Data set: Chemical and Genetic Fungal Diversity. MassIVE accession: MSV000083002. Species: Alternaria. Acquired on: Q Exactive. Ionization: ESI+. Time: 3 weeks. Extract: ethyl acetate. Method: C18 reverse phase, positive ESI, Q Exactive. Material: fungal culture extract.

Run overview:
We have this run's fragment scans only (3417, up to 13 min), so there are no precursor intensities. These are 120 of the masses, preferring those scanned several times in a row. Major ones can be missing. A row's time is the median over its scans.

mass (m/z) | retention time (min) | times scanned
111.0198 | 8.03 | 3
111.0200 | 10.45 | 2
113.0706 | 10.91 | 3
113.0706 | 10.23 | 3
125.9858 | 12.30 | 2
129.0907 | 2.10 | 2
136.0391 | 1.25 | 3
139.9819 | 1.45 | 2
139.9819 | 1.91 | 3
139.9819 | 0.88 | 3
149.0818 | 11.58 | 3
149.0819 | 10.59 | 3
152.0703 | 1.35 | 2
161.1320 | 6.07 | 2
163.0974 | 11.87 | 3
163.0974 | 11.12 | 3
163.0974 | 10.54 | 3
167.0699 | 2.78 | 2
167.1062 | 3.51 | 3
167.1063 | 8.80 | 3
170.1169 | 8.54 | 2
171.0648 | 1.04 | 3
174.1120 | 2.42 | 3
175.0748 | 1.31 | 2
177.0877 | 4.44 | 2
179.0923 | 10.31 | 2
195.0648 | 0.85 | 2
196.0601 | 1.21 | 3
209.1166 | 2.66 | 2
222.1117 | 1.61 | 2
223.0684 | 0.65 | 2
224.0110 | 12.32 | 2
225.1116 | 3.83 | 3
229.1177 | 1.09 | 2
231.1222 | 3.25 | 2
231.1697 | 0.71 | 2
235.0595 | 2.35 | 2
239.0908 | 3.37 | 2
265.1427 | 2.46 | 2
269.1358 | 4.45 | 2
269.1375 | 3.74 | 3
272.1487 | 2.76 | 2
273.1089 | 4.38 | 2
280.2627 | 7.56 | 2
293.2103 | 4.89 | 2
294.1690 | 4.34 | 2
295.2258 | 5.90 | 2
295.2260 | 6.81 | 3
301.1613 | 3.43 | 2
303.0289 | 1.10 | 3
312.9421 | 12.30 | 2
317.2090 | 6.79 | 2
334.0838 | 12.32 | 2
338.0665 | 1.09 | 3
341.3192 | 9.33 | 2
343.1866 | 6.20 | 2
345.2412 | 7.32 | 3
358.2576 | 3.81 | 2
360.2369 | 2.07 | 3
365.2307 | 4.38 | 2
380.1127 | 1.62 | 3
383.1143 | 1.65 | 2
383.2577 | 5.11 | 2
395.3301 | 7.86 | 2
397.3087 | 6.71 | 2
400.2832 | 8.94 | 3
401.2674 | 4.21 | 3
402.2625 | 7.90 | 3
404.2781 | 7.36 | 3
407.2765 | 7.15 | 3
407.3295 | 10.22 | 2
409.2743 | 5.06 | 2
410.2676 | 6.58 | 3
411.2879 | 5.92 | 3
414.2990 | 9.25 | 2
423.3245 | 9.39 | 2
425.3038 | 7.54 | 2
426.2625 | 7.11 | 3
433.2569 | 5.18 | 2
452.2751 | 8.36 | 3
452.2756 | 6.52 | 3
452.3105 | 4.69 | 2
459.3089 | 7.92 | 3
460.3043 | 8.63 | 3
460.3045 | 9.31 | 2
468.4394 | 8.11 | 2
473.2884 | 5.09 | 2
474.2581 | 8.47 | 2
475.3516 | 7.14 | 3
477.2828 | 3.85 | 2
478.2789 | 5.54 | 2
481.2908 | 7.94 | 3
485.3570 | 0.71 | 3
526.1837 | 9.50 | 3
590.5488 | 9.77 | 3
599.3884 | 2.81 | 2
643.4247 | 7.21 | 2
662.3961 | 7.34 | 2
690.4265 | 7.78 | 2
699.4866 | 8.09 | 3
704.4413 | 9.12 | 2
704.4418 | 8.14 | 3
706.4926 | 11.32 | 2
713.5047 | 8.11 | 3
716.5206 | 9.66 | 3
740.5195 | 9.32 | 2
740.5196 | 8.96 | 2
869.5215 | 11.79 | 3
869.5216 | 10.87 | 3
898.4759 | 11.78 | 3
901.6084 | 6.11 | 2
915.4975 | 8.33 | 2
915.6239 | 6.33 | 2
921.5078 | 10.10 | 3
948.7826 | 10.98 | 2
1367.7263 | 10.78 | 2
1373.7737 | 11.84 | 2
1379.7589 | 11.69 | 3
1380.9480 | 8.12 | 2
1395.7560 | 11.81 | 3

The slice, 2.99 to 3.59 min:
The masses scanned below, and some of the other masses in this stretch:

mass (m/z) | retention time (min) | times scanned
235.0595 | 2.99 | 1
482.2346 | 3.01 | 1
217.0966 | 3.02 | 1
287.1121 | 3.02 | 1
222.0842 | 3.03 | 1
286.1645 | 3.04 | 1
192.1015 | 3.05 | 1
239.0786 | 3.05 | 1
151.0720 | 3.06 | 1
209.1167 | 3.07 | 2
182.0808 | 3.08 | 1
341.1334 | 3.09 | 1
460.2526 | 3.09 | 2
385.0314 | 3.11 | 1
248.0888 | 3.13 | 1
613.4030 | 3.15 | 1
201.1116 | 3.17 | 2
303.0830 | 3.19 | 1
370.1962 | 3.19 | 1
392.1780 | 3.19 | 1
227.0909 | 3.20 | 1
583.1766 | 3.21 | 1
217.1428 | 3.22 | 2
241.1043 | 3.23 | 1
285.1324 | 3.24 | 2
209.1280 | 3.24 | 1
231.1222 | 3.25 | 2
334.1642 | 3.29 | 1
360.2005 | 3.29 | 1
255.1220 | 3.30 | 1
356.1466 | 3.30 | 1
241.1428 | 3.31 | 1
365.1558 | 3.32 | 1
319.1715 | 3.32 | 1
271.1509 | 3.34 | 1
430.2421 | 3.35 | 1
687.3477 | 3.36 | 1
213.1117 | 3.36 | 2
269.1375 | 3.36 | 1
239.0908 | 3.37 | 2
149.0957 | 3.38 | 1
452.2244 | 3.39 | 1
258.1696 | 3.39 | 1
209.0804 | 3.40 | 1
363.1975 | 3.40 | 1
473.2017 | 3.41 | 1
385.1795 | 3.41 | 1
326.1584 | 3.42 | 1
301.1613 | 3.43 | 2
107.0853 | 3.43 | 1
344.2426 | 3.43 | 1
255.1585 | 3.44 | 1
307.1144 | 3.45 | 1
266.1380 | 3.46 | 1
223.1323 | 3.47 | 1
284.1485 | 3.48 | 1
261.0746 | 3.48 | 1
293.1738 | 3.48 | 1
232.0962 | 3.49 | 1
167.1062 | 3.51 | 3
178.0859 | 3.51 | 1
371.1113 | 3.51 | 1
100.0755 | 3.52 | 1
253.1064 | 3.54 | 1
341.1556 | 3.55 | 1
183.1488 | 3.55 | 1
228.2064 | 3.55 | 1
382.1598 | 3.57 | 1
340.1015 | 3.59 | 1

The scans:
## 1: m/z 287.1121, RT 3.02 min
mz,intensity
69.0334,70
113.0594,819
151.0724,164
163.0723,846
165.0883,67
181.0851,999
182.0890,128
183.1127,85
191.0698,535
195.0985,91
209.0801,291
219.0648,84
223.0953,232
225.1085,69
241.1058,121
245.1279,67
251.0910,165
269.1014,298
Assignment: Ion C13H19O7+, likely [M+H]+ of C13H18O7; structure open.
Peak assignments:
- 269.1014: C13H17O6+ (loss of H2O)
- 251.0910: C13H15O5+ (loss of 2 H2O)
- 241.1058: C12H17O5+ (loss of CH2O2)
- 223.0953: C12H15O4+ (loss of CH2O2 + H2O)
- 219.0648: C12H11O4+
- 209.0801: C11H13O4+ (loss of C2H6O3)
- 191.0698: C11H11O3+
- 181.0851: C10H13O3+ (loss of C3H6O4)
- 113.0594: C6H9O2+ (loss of C7H10O5)
- 69.0334: C4H5O+

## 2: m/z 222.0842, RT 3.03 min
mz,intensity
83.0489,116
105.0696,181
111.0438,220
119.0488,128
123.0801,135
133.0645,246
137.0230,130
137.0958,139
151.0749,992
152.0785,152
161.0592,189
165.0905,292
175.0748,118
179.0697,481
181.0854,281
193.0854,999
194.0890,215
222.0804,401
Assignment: Ion formula C12H13O4+; adduct and structure open. The selected precursor is its M+1 isotope peak.

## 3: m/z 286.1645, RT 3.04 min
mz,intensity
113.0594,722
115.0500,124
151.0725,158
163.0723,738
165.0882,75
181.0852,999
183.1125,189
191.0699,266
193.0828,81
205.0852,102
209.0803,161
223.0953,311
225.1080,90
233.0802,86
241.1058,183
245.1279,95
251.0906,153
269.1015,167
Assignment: Ion C14H24NO5+, likely [M+NH4]+ of C14H20O5; structure open.
Peak assignments:
- 241.1058: C12H17O5+ (loss of C2H7N)
- 223.0953: C12H15O4+
- 209.0803: C11H13O4+
- 205.0852: C12H13O3+
- 191.0699: C11H11O3+
- 181.0852: C10H13O3+ (loss of C4H11NO2)
- 113.0594: C6H9O2+ (loss of C8H15NO3)

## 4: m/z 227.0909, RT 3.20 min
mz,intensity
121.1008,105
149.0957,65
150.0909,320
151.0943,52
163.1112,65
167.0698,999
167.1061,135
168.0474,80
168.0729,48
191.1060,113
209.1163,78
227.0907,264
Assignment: Ion C11H15O5+, likely [M+H]+ of C11H14O5; structure open.
Peak assignments:
- 227.0907: C11H15O5+ (precursor)
- 167.0698: C9H11O3+ (loss of C2H4O2)
- 149.0957: C10H13O+ (loss of CH2O4)

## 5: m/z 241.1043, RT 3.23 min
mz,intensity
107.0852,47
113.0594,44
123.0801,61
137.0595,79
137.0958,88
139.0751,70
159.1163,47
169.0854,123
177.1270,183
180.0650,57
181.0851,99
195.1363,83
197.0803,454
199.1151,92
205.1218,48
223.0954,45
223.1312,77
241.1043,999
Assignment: Ion formula C10H18NaO5+; adduct and structure open. Another ion of the same compound would help confirm this.

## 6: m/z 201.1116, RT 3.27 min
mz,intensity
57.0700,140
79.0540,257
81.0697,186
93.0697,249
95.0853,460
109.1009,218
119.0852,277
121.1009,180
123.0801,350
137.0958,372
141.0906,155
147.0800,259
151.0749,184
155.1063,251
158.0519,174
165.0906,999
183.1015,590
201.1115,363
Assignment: Ion formula C10H17O4+; adduct and structure open.
Peak assignments:
- 201.1115: C10H17O4+ (precursor)
- 183.1015: C10H15O3+ (loss of H2O)
- 165.0906: C10H13O2+ (loss of 2 H2O)
- 155.1063: C9H15O2+ (loss of CH2O2)
- 151.0749: C9H11O2+
- 147.0800: C10H11O+ (loss of 3 H2O)
- 141.0906: C8H13O2+ (loss of C2H4O2)
- 137.0958: C9H13O+ (loss of CH2O2 + H2O)
- 123.0801: C8H11O+ (loss of C2H6O3)
- 119.0852: C9H11+
- 109.1009: C8H13+ (loss of C2H4O4)
- 95.0853: C7H11+ (loss of C3H6O4)
- 93.0697: C7H9+ (loss of C3H8O4)
- 81.0697: C6H9+ (loss of C4H8O4)
- 79.0540: C6H7+ (loss of C4H10O4)
- 57.0700: C4H9+ (loss of C6H8O4)

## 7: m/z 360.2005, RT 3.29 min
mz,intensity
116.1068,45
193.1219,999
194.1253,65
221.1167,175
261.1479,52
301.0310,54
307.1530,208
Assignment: Ion C17H30NO7+, likely [M+NH4]+ of C17H26O7; structure open.
Peak assignments:
- 307.1530: C17H23O5+ (loss of 2 H2O + NH3)
- 261.1479: C16H21O3+
- 193.1219: C12H17O2+ (loss of C5H13NO5)

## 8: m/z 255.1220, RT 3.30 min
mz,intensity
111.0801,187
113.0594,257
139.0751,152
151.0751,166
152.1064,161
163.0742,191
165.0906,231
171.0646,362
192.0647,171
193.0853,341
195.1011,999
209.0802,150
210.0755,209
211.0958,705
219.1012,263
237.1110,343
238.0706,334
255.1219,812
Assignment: Ion C13H19O5+, likely [M+H]+ of C13H18O5; structure open.
Peak assignments:
- 255.1219: C13H19O5+ (precursor)
- 237.1110: C13H17O4+ (loss of H2O)
- 219.1012: C13H15O3+ (loss of 2 H2O)
- 211.0958: C11H15O4+ (loss of C2H4O)
- 209.0802: C11H13O4+ (loss of C2H6O)
- 195.1011: C11H15O3+ (loss of C2H4O2)
- 193.0853: C11H13O3+ (loss of C2H6O2)
- 171.0646: C8H11O4+ (loss of C5H8O)
- 165.0906: C10H13O2+ (loss of C3H6O3)
- 163.0742: C10H11O2+ (loss of C3H8O3)
- 151.0751: C9H11O2+ (loss of C4H8O3)
- 139.0751: C8H11O2+ (loss of C5H8O3)
- 113.0594: C6H9O2+ (loss of C7H10O3)
- 111.0801: C7H11O+ (loss of C6H8O4)

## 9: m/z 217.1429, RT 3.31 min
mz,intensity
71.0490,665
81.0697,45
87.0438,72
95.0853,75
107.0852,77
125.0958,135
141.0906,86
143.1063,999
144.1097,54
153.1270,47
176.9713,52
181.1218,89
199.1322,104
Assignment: Ion C11H21O4+, likely [M+H]+ of C11H20O4; structure open.
Peak assignments:
- 199.1322: C11H19O3+ (loss of H2O)
- 181.1218: C11H17O2+ (loss of 2 H2O)
- 153.1270: C10H17O+ (loss of CH2O2 + H2O)
- 143.1063: C8H15O2+ (loss of C3H6O2)
- 141.0906: C8H13O2+ (loss of C3H8O2)
- 125.0958: C8H13O+ (loss of C3H8O3)
- 107.0852: C8H11+
- 95.0853: C7H11+ (loss of C4H10O4)
- 87.0438: C4H7O2+ (loss of C7H14O2)
- 81.0697: C6H9+ (loss of C5H12O4)
- 71.0490: C4H7O+ (loss of C7H14O3)

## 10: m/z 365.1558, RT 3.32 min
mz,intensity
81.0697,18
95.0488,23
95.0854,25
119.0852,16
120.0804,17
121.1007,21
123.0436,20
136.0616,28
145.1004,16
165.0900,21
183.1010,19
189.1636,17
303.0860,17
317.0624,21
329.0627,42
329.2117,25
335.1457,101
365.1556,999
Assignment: Comes out with scan 7, and together they fit one molecule, C17H26O7, as [M+NH4]+ there and [M+Na]+ here. Without that clue: Mass differences fit CH2O to 335.1457. By mass alone: 145.1004 C11H13+, 136.0616 C5H6N5+, 123.0436 C7H7O2+, 120.0804 C8H10N+, 119.0852 C9H11+, 95.0854 C7H11+, 95.0488 C6H7O+, 81.0697 C6H9+. No confident formula. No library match.

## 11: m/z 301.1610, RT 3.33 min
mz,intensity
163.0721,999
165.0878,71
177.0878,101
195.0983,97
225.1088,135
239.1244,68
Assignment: Ion C11H21N6O4+, likely [M+H]+ of C11H20N6O4; structure open.
Structure candidates, most likely first:
- COCNc1nc(N(CO)COC)nc(N(CO)COC)n1 as [M+H-H2O]+ 0.18
- COCNc1nc(NC(C)=O)nc(N(COC)COC)n1 as [M+H]+ 0.07
- COCN(CO)c1nc(NCO)nc(N(COC)COC)n1 as [M+H-H2O]+ 0.06
- COCNc1nc(N(C)COC)nc(N(C=O)COC)n1 as [M+H]+ 0.04
- not listed 0.65
Peak assignments:
- 239.1244: C9H15N6O2+ (loss of C2H6O2)
- 225.1088: C8H13N6O2+ (loss of C3H8O2)
- 195.0983: C7H11N6O+ (loss of C4H10O3)
- 165.0878: C6H9N6+ (loss of C5H12O4)
- 163.0721: C6H7N6+

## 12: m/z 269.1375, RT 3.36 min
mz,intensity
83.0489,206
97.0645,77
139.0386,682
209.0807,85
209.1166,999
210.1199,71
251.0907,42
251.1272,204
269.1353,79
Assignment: Ion formula C14H21O5+; adduct and structure open.
Peak assignments:
- 269.1353: C14H21O5+ (precursor)
- 251.1272: C14H19O4+ (loss of H2O)
- 209.1166: C12H17O3+ (loss of C2H4O2)
- 209.0807: C11H13O4+ (loss of C3H8O)
- 139.0386: C7H7O3+ (loss of C7H14O2)
- 97.0645: C6H9O+ (loss of C8H12O4)
- 83.0489: C5H7O+ (loss of C9H14O4)

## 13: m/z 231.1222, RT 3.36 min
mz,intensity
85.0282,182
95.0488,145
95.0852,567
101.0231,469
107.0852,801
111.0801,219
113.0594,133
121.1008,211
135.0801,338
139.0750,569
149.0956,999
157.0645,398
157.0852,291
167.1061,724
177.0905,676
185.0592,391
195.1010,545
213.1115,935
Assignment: Ion C11H19O5+, likely [M+H]+ of C11H18O5; structure open.
Peak assignments:
- 213.1115: C11H17O4+ (loss of H2O)
- 195.1010: C11H15O3+ (loss of 2 H2O)
- 177.0905: C11H13O2+ (loss of 3 H2O)
- 167.1061: C10H15O2+ (loss of CH2O2 + H2O)
- 157.0852: C8H13O3+ (loss of C3H6O2)
- 149.0956: C10H13O+
- 139.0750: C8H11O2+ (loss of C3H8O3)
- 135.0801: C9H11O+
- 113.0594: C6H9O2+ (loss of C5H10O3)
- 111.0801: C7H11O+ (loss of C4H8O4)
- 107.0852: C8H11+ (loss of C3H8O5)
- 101.0231: C4H5O3+ (loss of C7H14O2)
- 95.0852: C7H11+ (loss of C4H8O5)
- 95.0488: C6H7O+ (loss of C5H12O4)
- 85.0282: C4H5O2+ (loss of C7H14O3)

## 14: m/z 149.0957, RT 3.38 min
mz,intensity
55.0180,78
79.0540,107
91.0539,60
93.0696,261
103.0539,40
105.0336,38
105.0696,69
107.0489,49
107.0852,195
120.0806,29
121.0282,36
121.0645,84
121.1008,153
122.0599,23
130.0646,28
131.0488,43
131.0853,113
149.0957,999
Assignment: Mass differences fit H2O to 131.0853, C2H4 to 121.0645, C2H2O to 107.0852, C3H6 to 107.0489. Formula candidates: C10H13O+, score 0.97. If C10H13O+: fragments: 131.0853 C10H11+, 121.0645 C8H9O+, 107.0852 C8H11+, 107.0489 C7H7O+, 105.0696 C8H9+, 105.0336 C7H5O+, 103.0539 C8H7+, 93.0696 C7H9+, 91.0539 C7H7+, 79.0540 C6H7+, 55.0180 C3H3O+. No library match.

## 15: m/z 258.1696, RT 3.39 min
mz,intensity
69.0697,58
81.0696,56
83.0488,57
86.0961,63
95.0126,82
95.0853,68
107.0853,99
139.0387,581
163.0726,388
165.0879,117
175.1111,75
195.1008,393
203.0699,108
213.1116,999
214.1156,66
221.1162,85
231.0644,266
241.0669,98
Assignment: Tentative composition C13H24NO4+.
Peak assignments:
- 213.1116: C11H17O4+ (loss of C2H7N)
- 195.1008: C11H15O3+
- 175.1111: C12H15O+
- 139.0387: C7H7O3+
- 107.0853: C8H11+ (loss of C5H13NO4)
- 95.0853: C7H11+ (loss of C6H13NO4)
- 95.0126: C5H3O2+
- 83.0488: C5H7O+ (loss of C8H17NO3)
- 81.0696: C6H9+ (loss of C7H15NO4)
- 69.0697: C5H9+ (loss of C8H15NO4)

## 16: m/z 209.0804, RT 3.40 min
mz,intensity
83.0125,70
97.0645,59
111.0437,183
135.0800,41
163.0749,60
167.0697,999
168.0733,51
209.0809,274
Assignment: Ion formula C11H13O4+; adduct and structure open.
Peak assignments:
- 209.0809: C11H13O4+ (precursor)
- 167.0697: C9H11O3+ (loss of C2H2O)
- 163.0749: C10H11O2+ (loss of CH2O2)
- 135.0800: C9H11O+ (loss of C2H2O3)
- 111.0437: C6H7O2+ (loss of C5H6O2)
- 97.0645: C6H9O+ (loss of C5H4O3)
- 83.0125: C4H3O2+ (loss of C7H10O2)

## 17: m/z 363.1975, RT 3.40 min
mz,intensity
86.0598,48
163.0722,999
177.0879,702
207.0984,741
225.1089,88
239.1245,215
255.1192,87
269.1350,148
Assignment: Ion C13H27N6O6+, likely [M+H]+ of C13H26N6O6; structure open. Likely class: Organonitrogen compounds.
Structure candidates for C13H26N6O6 [M+H]+, most likely first:
- COCN(CO)c1nc(N(CO)COC)nc(N(COC)COC)n1 0.46
- COCN(COC)c1nc(N(CO)CO)nc(N(COC)COC)n1 0.23
- not listed 0.31
Peak assignments:
- 269.1350: C10H17N6O3+
- 177.0879: C7H9N6+
- 163.0722: C6H7N6+
- 86.0598: C4H8NO+

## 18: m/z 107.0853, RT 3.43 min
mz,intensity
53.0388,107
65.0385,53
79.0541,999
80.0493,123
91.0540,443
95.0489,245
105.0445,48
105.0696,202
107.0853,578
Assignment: Ion formula C8H11+; adduct and structure open.
Structure candidates for C8H12O [M+H-H2O]+, most likely first:
- 2,5-dimethylcyclohexa-2,4-dien-1-ol, CC1=CC=C(C)C(O)C1 0.07
- 1,5-dimethylcyclohexa-2,4-dien-1-ol, CC1=CC=CC(C)(O)C1 0.06
- 1,4-dimethylcyclohexa-2,4-dien-1-ol, CC1=CCC(C)(O)C=C1 0.05
- not listed 0.82
Peak assignments:
- 107.0853: C8H11+ (precursor)
- 91.0540: C7H7+ (loss of CH4)
- 79.0541: C6H7+ (loss of C2H4)
- 65.0385: C5H5+ (loss of C3H6)
- 53.0388: C4H5+ (loss of C4H6)

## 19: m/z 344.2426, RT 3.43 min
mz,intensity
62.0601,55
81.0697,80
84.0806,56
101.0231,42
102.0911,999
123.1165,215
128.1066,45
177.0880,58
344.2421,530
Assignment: Ion C18H34NO5+, likely [M+H]+ of C18H33NO5; structure open. Likely class: Fatty Acyls.
Structure candidates for C18H33NO5 [M+H]+, most likely first:
- CCCOC(=O)CCC(=O)OC1CC(C)(C)N(CCO)C(C)(C)C1 (in silico) 0.07
- CC(C)OC(=O)CCC(=O)OC1CC(C)(C)N(CCO)C(C)(C)C1 (in silico) 0.04
- not listed 0.89
Peak assignments:
- 344.2421: C18H34NO5+ (precursor)
- 128.1066: C7H14NO+
- 123.1165: C9H15+
- 102.0911: C5H12NO+
- 101.0231: C4H5O3+
- 84.0806: C5H10N+
- 81.0697: C6H9+
- 62.0601: C2H8NO+

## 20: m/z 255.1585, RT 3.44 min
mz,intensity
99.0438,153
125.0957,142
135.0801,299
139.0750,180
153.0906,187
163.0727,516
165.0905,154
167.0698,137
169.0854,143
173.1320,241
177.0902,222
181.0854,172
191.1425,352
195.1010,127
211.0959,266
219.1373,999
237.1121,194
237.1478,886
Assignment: Ion C14H23O4+, likely [M+H]+ of C14H22O4; structure open.
Peak assignments:
- 237.1478: C14H21O3+ (loss of H2O)
- 219.1373: C14H19O2+ (loss of 2 H2O)
- 211.0959: C11H15O4+ (loss of C3H8)
- 195.1010: C11H15O3+ (loss of C3H8O)
- 191.1425: C13H19O+ (loss of CH2O2 + H2O)
- 181.0854: C10H13O3+ (loss of C4H10O)
- 177.0902: C11H13O2+
- 173.1320: C13H17+
- 169.0854: C9H13O3+ (loss of C5H10O)
- 167.0698: C9H11O3+ (loss of C5H12O)
- 165.0905: C10H13O2+ (loss of C4H10O2)
- 153.0906: C9H13O2+ (loss of C5H10O2)
- 139.0750: C8H11O2+ (loss of C6H12O2)
- 135.0801: C9H11O+ (loss of C5H12O3)
- 125.0957: C8H13O+ (loss of C6H10O3)
- 99.0438: C5H7O2+ (loss of C9H16O2)

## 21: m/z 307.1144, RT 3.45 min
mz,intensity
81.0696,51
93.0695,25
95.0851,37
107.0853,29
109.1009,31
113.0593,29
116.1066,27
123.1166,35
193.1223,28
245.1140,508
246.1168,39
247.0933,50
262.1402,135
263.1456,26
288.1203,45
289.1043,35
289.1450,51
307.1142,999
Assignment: Ion C14H20NaO6+, likely [M+Na]+ of C14H20O6; structure open.
Peak assignments:
- 307.1142: C14H20NaO6+ (precursor)
- 289.1043: C14H18NaO5+ (loss of H2O)
- 247.0933: C12H16NaO4+ (loss of C2H4O2)
- 245.1140: C13H18NaO3+ (loss of CH2O3)
- 193.1223: C12H17O2+ (loss of C2H3NaO4)
- 123.1166: C9H15+ (loss of C5H5NaO6)
- 113.0593: C6H9O2+ (loss of C8H11NaO4)
- 109.1009: C8H13+ (loss of C6H7NaO6)
- 107.0853: C8H11+
- 95.0851: C7H11+
- 93.0695: C7H9+
- 81.0696: C6H9+

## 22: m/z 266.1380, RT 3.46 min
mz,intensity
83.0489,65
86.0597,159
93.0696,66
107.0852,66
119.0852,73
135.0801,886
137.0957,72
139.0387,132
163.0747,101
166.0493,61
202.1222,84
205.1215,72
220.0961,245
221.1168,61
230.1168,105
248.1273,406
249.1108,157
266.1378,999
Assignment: Ion formula C14H20NO4+; adduct and structure open.
Peak assignments:
- 266.1378: C14H20NO4+ (precursor)
- 249.1108: C14H17O4+ (loss of NH3)
- 248.1273: C14H18NO3+ (loss of H2O)
- 230.1168: C14H16NO2+ (loss of 2 H2O)
- 221.1168: C13H17O3+ (loss of CH3NO)
- 220.0961: C12H14NO3+ (loss of C2H6O)
- 205.1215: C13H17O2+ (loss of CH3NO2)
- 202.1222: C13H16NO+ (loss of CH2O2 + H2O)
- 166.0493: C8H8NO3+ (loss of C6H12O)
- 163.0747: C10H11O2+ (loss of C4H9NO2)
- 139.0387: C7H7O3+ (loss of C7H13NO)
- 137.0957: C9H13O+ (loss of C5H7NO3)
- 135.0801: C9H11O+ (loss of C5H9NO3)
- 119.0852: C9H11+ (loss of C5H9NO4)
- 107.0852: C8H11+ (loss of C6H9NO4)
- 93.0696: C7H9+ (loss of C7H11NO4)
- 86.0597: C4H8NO+ (loss of C10H12O3)
- 83.0489: C5H7O+ (loss of C9H13NO3)

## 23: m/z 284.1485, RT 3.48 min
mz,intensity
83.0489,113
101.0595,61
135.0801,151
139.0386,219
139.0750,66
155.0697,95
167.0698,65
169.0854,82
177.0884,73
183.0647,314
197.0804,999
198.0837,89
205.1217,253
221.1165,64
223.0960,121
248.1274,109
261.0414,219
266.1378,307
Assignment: Ion formula C14H22NO5+; adduct and structure open.
Peak assignments:
- 266.1378: C14H20NO4+ (loss of H2O)
- 248.1274: C14H18NO3+ (loss of 2 H2O)
- 223.0960: C12H15O4+ (loss of C2H7NO)
- 221.1165: C13H17O3+ (loss of CH5NO2)
- 205.1217: C13H17O2+ (loss of CH5NO3)
- 197.0804: C10H13O4+ (loss of C4H9NO)
- 183.0647: C9H11O4+ (loss of C5H11NO)
- 169.0854: C9H13O3+ (loss of C5H9NO2)
- 167.0698: C9H11O3+ (loss of C5H11NO2)
- 155.0697: C8H11O3+ (loss of C6H11NO2)
- 139.0750: C8H11O2+ (loss of C6H11NO3)
- 139.0386: C7H7O3+ (loss of C7H15NO2)
- 135.0801: C9H11O+ (loss of C5H11NO4)
- 101.0595: C5H9O2+ (loss of C9H13NO3)
- 83.0489: C5H7O+

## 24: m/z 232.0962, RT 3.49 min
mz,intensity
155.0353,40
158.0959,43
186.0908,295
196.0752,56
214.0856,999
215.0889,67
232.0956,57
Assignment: Ion C13H14NO3+, likely [M+H]+ of C13H13NO3; structure open.
Peak assignments:
- 232.0956: C13H14NO3+ (precursor)
- 214.0856: C13H12NO2+ (loss of H2O)
- 196.0752: C13H10NO+ (loss of 2 H2O)
- 186.0908: C12H12NO+ (loss of CH2O2)
- 158.0959: C11H12N+ (loss of C2H2O3)

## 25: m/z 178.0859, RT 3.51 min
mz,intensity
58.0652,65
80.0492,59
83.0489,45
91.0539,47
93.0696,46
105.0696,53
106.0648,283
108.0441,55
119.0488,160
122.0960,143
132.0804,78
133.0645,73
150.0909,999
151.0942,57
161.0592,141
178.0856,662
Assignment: Ion formula C10H12NO2+; adduct and structure open.
Peak assignments:
- 178.0856: C10H12NO2+ (precursor)
- 161.0592: C10H9O2+ (loss of NH3)
- 150.0909: C9H12NO+ (loss of CO)
- 133.0645: C9H9O+ (loss of CH3NO)
- 132.0804: C9H10N+ (loss of CH2O2)
- 122.0960: C8H12N+ (loss of C2O2)
- 119.0488: C8H7O+ (loss of C2H5NO)
- 108.0441: C6H6NO+ (loss of C4H6O)
- 106.0648: C7H8N+ (loss of C3H4O2)
- 105.0696: C8H9+ (loss of C2H3NO2)
- 93.0696: C7H9+ (loss of C3H3NO2)
- 91.0539: C7H7+ (loss of C3H5NO2)
- 83.0489: C5H7O+ (loss of C5H5NO)
- 80.0492: C5H6N+ (loss of C5H6O2)
- 58.0652: C3H8N+ (loss of C7H4O2)

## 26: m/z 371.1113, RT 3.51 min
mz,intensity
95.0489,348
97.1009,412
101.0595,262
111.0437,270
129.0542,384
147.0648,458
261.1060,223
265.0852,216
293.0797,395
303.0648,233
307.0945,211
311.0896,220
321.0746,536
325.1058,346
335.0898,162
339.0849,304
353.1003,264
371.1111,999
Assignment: Formula only (level 4): ion C20H19O7+; adduct uncertain.
Peak assignments:
- 371.1111: C20H19O7+ (precursor)
- 353.1003: C20H17O6+ (loss of H2O)
- 339.0849: C19H15O6+ (loss of CH4O)
- 335.0898: C20H15O5+ (loss of 2 H2O)
- 325.1058: C19H17O5+ (loss of CH2O2)
- 321.0746: C19H13O5+
- 311.0896: C18H15O5+ (loss of C2H4O2)
- 307.0945: C19H15O4+ (loss of CH2O2 + H2O)
- 303.0648: C19H11O4+
- 293.0797: C18H13O4+ (loss of C2H6O3)
- 265.0852: C17H13O3+ (loss of C3H6O4)
- 147.0648: C6H11O4+
- 129.0542: C6H9O3+
- 111.0437: C6H7O2+
- 101.0595: C5H9O2+
- 95.0489: C6H7O+

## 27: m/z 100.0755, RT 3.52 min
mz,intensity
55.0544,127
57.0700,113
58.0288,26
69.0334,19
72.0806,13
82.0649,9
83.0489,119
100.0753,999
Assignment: Ion formula C5H10NO+; adduct and structure open.
Peak assignments:
- 100.0753: C5H10NO+ (precursor)
- 83.0489: C5H7O+ (loss of NH3)
- 82.0649: C5H8N+ (loss of H2O)
- 72.0806: C4H10N+ (loss of CO)
- 69.0334: C4H5O+ (loss of CH5N)
- 58.0288: C2H4NO+ (loss of C3H6)
- 57.0700: C4H9+ (loss of HNCO)
- 55.0544: C4H7+ (loss of CH3NO)

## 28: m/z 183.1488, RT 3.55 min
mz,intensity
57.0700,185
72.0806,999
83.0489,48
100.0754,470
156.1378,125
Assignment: Ion formula C10H19N2O+; adduct and structure open.
Peak assignments:
- 156.1378: C9H18NO+ (loss of HCN)
- 100.0754: C5H10NO+ (loss of C5H9N)
- 83.0489: C5H7O+ (loss of C5H12N2)
- 72.0806: C4H10N+ (loss of C6H9NO)
- 57.0700: C4H9+ (loss of C6H10N2O)

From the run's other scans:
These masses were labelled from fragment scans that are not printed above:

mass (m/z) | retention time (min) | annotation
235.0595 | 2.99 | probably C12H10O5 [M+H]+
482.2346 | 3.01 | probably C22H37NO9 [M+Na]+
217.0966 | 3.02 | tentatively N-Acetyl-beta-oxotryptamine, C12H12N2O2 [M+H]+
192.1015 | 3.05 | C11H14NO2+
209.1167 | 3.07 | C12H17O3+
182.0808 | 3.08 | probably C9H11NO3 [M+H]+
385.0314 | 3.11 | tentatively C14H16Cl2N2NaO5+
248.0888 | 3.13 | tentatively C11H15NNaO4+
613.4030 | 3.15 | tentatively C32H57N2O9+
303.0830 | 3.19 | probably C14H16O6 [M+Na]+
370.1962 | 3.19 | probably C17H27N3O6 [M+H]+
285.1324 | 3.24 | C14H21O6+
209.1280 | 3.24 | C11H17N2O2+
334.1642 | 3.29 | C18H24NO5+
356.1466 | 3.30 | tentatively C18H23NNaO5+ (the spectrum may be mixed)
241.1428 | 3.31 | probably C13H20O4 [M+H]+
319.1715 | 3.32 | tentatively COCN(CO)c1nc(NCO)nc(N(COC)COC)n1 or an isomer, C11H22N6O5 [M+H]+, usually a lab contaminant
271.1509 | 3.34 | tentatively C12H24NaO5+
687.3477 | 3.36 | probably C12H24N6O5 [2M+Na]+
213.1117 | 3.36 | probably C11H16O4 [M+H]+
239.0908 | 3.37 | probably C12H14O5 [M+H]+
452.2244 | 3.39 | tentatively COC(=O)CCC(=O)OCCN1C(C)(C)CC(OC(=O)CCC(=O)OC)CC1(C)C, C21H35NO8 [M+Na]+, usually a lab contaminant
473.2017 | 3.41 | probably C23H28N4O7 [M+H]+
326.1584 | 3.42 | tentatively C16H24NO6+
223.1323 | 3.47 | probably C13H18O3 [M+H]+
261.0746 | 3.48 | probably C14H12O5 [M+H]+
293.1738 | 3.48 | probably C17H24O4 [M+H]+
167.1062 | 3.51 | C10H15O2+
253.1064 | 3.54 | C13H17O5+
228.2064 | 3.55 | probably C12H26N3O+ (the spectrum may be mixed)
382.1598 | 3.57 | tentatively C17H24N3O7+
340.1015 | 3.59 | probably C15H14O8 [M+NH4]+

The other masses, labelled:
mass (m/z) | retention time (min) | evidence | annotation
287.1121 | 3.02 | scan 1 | probably C13H18O7 [M+H]+
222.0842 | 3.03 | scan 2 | perhaps an isotope peak of C12H13O4+
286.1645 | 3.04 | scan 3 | probably C14H20O5 [M+NH4]+
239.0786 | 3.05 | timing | probably [M+Na]+ of the molecule that gives 217.0966 (tentatively N-Acetyl-beta-oxotryptamine)
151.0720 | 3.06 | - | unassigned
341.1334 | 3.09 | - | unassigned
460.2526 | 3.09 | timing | probably [M+H]+ of the molecule that gives 482.2346 (C22H37NO9)
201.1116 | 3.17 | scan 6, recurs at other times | C10H17O4+ (perhaps background, or a peak's tail)
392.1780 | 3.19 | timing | probably [M+Na]+ of the molecule that gives 370.1962 (C17H27N3O6)
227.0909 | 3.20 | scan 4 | probably C11H14O5 [M+H]+
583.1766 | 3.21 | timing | probably [2M+Na]+ of the molecule that gives 303.0830 (C14H16O6)
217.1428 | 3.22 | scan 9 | probably C11H20O4 [M+H]+
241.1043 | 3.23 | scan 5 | probably C10H18NaO5+
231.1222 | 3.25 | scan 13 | probably C11H18O5 [M+H]+
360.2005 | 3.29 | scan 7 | probably C17H26O7 [M+NH4]+
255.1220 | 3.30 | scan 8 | probably C13H18O5 [M+H]+
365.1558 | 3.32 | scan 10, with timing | probably [M+Na]+ of the molecule that gives 360.2005 (C17H26O7)
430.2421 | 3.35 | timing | probably [M+H]+ of the molecule that gives 452.2244 (C21H35NO8), usually a lab contaminant
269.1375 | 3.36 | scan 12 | C14H21O5+
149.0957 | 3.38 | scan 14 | unassigned
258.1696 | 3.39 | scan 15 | tentatively C13H24NO4+
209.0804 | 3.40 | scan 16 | C11H13O4+
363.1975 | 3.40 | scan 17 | probably C13H26N6O6 [M+H]+
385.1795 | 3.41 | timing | probably [M+Na]+ of the molecule that gives 363.1975 (C13H26N6O6)
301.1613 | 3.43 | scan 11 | probably C11H20N6O4 [M+H]+
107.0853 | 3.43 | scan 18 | C8H11+
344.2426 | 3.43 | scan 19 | probably C18H33NO5 [M+H]+
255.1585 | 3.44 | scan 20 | probably C14H22O4 [M+H]+
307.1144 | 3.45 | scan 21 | probably C14H20O6 [M+Na]+
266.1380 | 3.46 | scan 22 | C14H20NO4+
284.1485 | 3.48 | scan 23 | C14H22NO5+
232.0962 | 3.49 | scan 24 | probably C13H13NO3 [M+H]+
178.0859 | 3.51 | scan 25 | C10H12NO2+
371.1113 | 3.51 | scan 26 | C20H19O7+
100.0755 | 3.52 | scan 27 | C5H10NO+
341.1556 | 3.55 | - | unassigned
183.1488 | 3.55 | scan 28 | C10H19N2O+

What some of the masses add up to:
- At 3.01 min, 2 masses probably come from one molecule, C22H37NO9: 482.2346 [M+Na]+ and 460.2526 [M+H]+.
- At 3.02 min, 2 masses probably come from one molecule, tentatively N-Acetyl-beta-oxotryptamine (C12H12N2O2): 217.0966 [M+H]+ and 239.0786 [M+Na]+.
- At 3.19 min, 2 masses probably come from one molecule, C14H16O6: 303.0830 [M+Na]+ and 583.1766 [2M+Na]+.
- At 3.19 min, 2 masses probably come from one molecule, C17H27N3O6: 370.1962 [M+H]+ and 392.1780 [M+Na]+.
- At 3.29 min, 2 masses probably come from one molecule, C17H26O7: 360.2005 [M+NH4]+ and 365.1558 [M+Na]+.
- At 3.39 min, 2 masses probably come from one molecule, tentatively COC(=O)CCC(=O)OCCN1C(C)(C)CC(OC(=O)CCC(=O)OC)CC1(C)C (C21H35NO8), usually a lab contaminant: 452.2244 [M+Na]+ and 430.2421 [M+H]+.
- At 3.40 min, 2 masses probably come from one molecule, C13H26N6O6: 363.1975 [M+H]+ and 385.1795 [M+Na]+.